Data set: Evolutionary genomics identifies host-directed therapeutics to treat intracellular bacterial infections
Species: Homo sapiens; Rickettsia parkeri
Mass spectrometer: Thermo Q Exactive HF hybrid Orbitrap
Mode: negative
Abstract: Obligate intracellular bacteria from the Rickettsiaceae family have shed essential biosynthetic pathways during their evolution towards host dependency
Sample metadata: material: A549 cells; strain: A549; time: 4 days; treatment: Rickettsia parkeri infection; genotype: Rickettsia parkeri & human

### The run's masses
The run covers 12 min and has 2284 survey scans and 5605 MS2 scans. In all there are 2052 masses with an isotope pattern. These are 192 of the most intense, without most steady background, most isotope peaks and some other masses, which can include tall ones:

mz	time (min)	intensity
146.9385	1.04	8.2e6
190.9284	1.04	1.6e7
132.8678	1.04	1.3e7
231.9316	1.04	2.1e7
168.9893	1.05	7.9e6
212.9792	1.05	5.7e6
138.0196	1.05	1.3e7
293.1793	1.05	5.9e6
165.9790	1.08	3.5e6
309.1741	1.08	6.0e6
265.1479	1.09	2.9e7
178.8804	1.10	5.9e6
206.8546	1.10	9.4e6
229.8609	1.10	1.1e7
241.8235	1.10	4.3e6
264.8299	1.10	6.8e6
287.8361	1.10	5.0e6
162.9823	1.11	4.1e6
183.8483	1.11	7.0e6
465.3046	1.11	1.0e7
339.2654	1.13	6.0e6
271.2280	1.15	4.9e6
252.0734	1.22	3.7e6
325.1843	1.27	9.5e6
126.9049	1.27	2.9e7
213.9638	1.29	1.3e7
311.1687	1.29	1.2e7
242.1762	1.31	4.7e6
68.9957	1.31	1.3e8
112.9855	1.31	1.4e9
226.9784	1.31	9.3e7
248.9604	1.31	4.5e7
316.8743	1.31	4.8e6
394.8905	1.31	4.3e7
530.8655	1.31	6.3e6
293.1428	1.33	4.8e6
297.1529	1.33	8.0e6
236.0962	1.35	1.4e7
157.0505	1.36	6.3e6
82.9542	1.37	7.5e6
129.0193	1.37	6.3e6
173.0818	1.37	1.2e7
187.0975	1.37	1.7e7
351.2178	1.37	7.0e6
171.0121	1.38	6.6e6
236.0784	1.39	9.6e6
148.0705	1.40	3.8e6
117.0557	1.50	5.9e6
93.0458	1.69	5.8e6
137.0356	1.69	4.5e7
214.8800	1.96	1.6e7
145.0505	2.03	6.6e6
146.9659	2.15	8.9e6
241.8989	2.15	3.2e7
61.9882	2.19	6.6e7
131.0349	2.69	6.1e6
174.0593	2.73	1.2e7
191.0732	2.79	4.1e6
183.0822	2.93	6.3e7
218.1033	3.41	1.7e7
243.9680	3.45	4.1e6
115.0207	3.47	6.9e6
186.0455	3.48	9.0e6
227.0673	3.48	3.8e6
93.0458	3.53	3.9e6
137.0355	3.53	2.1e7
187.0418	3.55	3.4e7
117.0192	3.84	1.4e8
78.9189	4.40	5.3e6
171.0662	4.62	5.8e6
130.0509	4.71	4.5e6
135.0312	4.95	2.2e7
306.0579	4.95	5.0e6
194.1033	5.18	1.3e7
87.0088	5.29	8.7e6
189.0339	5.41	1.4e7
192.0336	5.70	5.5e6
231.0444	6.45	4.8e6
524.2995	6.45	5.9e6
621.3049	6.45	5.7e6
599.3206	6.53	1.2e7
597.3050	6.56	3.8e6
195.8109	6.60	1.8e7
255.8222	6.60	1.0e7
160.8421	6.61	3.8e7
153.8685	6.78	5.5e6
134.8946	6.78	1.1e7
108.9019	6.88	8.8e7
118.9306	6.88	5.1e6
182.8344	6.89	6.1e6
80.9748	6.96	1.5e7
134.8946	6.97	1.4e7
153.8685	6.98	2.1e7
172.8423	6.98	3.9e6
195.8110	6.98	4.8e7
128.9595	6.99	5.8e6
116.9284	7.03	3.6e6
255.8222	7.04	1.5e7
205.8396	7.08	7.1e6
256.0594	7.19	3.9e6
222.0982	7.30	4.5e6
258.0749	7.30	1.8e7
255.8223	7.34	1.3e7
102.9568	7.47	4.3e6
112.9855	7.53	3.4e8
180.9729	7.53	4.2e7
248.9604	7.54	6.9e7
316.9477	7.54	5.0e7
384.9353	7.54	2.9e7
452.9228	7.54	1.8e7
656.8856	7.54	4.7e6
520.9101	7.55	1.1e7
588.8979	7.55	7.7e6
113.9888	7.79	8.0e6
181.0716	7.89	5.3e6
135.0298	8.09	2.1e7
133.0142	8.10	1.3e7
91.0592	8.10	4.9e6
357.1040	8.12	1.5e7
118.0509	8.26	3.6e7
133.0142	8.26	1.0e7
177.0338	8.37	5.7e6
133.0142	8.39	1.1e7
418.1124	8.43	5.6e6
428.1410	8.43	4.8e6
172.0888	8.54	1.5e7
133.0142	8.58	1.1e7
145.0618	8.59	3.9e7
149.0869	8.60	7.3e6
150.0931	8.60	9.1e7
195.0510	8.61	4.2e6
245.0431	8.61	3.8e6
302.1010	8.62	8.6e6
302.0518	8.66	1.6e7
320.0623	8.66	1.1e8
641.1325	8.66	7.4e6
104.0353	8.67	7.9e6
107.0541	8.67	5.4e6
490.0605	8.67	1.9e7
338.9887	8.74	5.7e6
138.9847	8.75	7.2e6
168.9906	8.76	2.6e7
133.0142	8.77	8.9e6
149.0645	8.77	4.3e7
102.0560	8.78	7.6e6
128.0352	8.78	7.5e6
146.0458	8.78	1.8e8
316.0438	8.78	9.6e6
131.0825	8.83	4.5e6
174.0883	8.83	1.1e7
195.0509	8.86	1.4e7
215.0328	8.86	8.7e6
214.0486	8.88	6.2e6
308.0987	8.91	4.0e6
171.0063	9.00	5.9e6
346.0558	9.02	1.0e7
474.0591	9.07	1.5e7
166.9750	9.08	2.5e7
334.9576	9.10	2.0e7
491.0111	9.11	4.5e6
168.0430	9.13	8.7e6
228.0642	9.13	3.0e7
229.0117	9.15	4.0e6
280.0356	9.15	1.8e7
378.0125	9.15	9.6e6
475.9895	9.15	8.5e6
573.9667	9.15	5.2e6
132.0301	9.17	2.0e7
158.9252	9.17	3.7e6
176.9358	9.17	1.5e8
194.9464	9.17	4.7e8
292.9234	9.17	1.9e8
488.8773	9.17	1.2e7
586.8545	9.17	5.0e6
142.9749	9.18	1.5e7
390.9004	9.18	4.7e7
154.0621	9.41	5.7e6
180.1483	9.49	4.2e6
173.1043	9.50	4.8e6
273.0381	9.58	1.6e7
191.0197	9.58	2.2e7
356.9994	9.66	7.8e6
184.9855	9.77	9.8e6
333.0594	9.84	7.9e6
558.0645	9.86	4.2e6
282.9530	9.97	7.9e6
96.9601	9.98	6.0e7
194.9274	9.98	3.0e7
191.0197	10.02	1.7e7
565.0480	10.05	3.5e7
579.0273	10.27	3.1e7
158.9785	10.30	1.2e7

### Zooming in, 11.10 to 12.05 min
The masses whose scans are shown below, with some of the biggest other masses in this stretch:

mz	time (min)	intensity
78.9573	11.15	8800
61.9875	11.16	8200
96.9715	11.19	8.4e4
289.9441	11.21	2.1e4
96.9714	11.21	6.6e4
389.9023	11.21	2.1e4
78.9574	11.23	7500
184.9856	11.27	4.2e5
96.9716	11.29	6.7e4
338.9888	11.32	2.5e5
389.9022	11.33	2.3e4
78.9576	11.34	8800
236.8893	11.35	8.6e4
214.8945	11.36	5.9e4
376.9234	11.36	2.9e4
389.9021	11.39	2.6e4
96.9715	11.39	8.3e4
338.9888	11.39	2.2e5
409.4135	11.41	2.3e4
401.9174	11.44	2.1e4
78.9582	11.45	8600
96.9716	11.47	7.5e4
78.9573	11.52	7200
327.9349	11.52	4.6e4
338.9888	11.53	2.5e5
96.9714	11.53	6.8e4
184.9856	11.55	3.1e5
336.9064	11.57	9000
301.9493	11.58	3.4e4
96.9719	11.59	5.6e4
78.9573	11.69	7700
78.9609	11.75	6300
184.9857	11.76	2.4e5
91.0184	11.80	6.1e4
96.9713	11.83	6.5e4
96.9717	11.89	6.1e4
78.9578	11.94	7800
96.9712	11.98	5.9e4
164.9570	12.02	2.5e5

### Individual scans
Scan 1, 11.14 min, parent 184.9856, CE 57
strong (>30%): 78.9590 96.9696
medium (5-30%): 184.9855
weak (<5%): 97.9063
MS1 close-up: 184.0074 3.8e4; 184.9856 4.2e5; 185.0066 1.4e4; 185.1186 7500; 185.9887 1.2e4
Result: C3H6O7P-; most likely C3H7O7P as [M-H]-. No structure assigned. Estimated probability 0.93.
Possible structures for C3H7O7P [M-H]- (probability): 3-phosphoglyceric acid, O=C(O)C(O)COP(=O)(O)O 0.38; 2-phosphoglyceric acid, O=C(O)C(CO)OP(=O)(O)O 0.21; (3-hydroperoxy-2-oxopropyl) dihydrogen phosphate, O=C(COO)COP(=O)(O)O 0.04; phosphono 2,3-dihydroxypropanoate, O=C(OP(=O)(O)O)C(O)CO 0.04; something else 0.33

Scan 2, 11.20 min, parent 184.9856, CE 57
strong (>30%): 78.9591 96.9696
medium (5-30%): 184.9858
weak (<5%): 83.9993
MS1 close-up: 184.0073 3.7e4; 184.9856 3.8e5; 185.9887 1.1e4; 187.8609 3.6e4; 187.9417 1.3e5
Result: C3H6O7P-; most likely C3H7O7P as [M-H]-. No structure assigned. Estimated probability 0.98.
Possible structures for C3H7O7P [M-H]- (probability): 3-phosphoglyceric acid, O=C(O)C(O)COP(=O)(O)O 0.08; 2-phosphoglyceric acid, O=C(O)C(CO)OP(=O)(O)O 0.07; phosphono 2,3-dihydroxypropanoate, O=C(OP(=O)(O)O)C(O)CO 0.03; something else 0.82

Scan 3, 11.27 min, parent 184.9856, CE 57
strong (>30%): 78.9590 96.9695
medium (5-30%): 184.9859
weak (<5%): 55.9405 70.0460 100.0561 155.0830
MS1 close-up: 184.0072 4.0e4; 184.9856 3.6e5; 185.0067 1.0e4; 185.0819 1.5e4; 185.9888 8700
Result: Assigned ions: 96.9695 H2O4P-, 78.9590 O3P-. C3H6O7P-; most likely C3H7O7P as [M-H]-. No structure assigned. Estimated probability 1.00.

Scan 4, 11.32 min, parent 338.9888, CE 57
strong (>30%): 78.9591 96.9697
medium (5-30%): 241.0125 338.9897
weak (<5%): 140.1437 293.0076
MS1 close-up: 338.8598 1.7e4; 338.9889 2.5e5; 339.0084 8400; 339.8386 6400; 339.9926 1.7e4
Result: C6H13O12P2-; most likely C6H14O12P2 as [M-H]-. No structure assigned. Estimated probability 0.99.
Possible structures for C6H14O12P2 [M-H]- (probability): Fructose 2,6-bisphosphate, O=P(O)(O)OCC1OC(CO)(OP(=O)(O)O)C(O)C1O 0.25; Fosfructose, O=P(O)(O)OCC1OC(O)(COP(=O)(O)O)C(O)C1O 0.14; O=P(O)(O)OC1C(O)OC(CO)C(O)C1OP(=O)(O)O 0.12; 1,6-di-O-phosphono-fructose, O=C(COP(=O)(O)O)C(O)C(O)C(O)COP(=O)(O)O 0.11; Glucose-1,6-diphosphate, O=P(O)(O)OCC1OC(OP(=O)(O)O)C(O)C(O)C1O 0.07; something else 0.31

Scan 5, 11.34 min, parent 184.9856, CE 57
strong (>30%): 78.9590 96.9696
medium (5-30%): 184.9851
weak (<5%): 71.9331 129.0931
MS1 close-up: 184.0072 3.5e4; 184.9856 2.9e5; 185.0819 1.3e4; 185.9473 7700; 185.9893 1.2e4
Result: Peaks explained: 96.9696 H2O4P-, 78.9590 O3P-. C3H6O7P-; most likely C3H7O7P as [M-H]-. No structure assigned. Estimated probability 0.97.
Possible structures for C3H7O7P [M-H]- (probability): 3-phosphoglyceric acid, O=C(O)C(O)COP(=O)(O)O 0.15; 2-phosphoglyceric acid, O=C(O)C(CO)OP(=O)(O)O 0.08; something else 0.77

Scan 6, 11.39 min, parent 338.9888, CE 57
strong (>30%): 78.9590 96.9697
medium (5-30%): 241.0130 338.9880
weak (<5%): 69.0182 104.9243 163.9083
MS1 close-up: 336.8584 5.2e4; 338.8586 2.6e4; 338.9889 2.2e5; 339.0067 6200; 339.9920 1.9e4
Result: Assigned product ions: 96.9697 H2O4P-, 78.9590 O3P-. C6H13O12P2-; most likely C6H14O12P2 as [M-H]-. No structure assigned. Estimated probability 0.97.

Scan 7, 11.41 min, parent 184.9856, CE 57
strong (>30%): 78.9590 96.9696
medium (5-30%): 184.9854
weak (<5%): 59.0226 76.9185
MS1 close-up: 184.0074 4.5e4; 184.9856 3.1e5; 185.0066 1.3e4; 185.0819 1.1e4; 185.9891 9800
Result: C3H6O7P-; most likely C3H7O7P as [M-H]-. No structure assigned. Estimated probability 0.97.
Possible structures for C3H7O7P [M-H]- (probability): 3-phosphoglyceric acid, O=C(O)C(O)COP(=O)(O)O 0.21; 2-phosphoglyceric acid, O=C(O)C(CO)OP(=O)(O)O 0.11; something else 0.68

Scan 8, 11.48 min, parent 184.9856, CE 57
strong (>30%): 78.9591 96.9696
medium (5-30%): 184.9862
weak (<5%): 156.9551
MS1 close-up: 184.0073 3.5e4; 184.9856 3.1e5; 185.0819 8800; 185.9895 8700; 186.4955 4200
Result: Fragments: 96.9696 H2O4P-, 78.9591 O3P-. C3H6O7P-; most likely C3H7O7P as [M-H]-. No structure assigned. Estimated probability 0.99.

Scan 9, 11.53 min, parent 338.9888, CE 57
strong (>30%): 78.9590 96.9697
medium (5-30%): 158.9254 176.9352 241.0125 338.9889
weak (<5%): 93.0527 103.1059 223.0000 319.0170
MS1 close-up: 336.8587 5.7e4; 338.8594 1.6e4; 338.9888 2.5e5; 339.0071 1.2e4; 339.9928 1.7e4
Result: Assigned ions: 241.0125 C6H10O8P-, 96.9697 H2O4P-, 78.9590 O3P-. C6H13O12P2-; most likely C6H14O12P2 as [M-H]-. No structure assigned. Estimated probability 0.98.

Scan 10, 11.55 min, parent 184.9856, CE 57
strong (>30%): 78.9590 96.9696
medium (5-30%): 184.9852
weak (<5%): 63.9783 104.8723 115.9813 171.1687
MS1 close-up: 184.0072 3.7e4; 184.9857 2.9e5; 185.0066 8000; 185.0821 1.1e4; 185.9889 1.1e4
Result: C3H6O7P-; most likely C3H7O7P as [M-H]-. No structure assigned. Estimated probability 0.96.
Possible structures for C3H7O7P [M-H]- (probability): 3-phosphoglyceric acid, O=C(O)C(O)COP(=O)(O)O 0.14; 2-phosphoglyceric acid, O=C(O)C(CO)OP(=O)(O)O 0.08; something else 0.78

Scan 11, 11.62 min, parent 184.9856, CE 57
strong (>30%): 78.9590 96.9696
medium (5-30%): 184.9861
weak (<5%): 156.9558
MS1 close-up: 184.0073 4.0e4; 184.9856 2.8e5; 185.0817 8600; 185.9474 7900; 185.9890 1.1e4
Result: C3H6O7P-; most likely C3H7O7P as [M-H]-. No structure assigned. Estimated probability 0.99.

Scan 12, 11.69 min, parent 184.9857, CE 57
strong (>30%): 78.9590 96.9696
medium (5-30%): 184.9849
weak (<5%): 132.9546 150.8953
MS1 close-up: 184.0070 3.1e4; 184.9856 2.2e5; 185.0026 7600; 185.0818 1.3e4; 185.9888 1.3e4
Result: C3H6O7P-; most likely C3H7O7P as [M-H]-. No structure assigned. Estimated probability 0.99.

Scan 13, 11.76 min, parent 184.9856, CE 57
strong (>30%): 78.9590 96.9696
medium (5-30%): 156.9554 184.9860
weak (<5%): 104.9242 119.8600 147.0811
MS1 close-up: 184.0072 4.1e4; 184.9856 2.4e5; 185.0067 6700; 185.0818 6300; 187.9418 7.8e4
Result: Peaks explained: 96.9696 H2O4P-, 78.9590 O3P-. C3H6O7P-; most likely C3H7O7P as [M-H]-. No structure assigned. Estimated probability 0.99.

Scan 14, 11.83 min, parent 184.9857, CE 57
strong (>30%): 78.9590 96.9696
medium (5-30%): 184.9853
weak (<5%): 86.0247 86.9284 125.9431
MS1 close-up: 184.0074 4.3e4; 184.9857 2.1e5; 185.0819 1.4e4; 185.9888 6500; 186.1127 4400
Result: Fragment formulas: 96.9696 H2O4P-, 78.9590 O3P-. C3H6O7P-; most likely C3H7O7P as [M-H]-. No structure assigned. Estimated probability 0.98.
Possible structures for C3H7O7P [M-H]- (probability): 3-phosphoglyceric acid, O=C(O)C(O)COP(=O)(O)O 0.33; 2-phosphoglyceric acid, O=C(O)C(CO)OP(=O)(O)O 0.23; (1,2-dihydroxy-3-oxopropyl) dihydrogen phosphate, O=CC(O)C(O)OP(=O)(O)O 0.04; something else 0.40

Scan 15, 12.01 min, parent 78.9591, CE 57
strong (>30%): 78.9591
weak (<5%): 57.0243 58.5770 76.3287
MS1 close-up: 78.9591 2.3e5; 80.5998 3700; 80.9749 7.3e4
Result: Composition O3P-; not identified further. Possibly formed in the source.

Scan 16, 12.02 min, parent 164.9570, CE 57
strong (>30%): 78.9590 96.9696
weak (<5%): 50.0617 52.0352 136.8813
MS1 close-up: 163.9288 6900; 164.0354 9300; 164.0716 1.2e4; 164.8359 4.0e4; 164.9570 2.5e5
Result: Reads as inorganic or metal-containing ion. Estimated probability 0.65.

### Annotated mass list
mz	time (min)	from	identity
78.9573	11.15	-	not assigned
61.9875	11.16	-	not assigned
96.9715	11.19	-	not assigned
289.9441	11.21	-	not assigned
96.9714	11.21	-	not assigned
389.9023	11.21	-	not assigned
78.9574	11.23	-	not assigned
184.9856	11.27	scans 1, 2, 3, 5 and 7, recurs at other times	probably C3H7O7P [M-H]- (perhaps background, or a peak's tail)
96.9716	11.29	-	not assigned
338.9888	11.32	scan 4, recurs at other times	probably C6H14O12P2 [M-H]- (perhaps background, or a peak's tail)
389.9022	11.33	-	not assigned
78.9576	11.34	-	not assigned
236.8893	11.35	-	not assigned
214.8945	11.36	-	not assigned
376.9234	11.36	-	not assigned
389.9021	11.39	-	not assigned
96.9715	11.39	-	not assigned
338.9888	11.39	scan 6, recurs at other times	probably C6H14O12P2 [M-H]- (perhaps background, or a peak's tail)
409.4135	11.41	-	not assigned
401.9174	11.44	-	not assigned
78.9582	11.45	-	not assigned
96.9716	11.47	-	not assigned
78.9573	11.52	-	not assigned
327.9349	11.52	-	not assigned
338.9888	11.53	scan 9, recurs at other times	probably C6H14O12P2 [M-H]- (perhaps background, or a peak's tail)
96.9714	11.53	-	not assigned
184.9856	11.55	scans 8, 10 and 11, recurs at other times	probably C3H7O7P [M-H]- (perhaps background, or a peak's tail)
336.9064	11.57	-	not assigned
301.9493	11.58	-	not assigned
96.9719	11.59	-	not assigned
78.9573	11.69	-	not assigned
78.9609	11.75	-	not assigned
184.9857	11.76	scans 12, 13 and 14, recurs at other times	probably C3H7O7P [M-H]- (perhaps background, or a peak's tail)
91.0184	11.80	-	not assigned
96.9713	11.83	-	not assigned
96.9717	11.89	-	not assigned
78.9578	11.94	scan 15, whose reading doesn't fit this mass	not assigned
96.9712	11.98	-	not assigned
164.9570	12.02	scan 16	probably an inorganic or metal-containing ion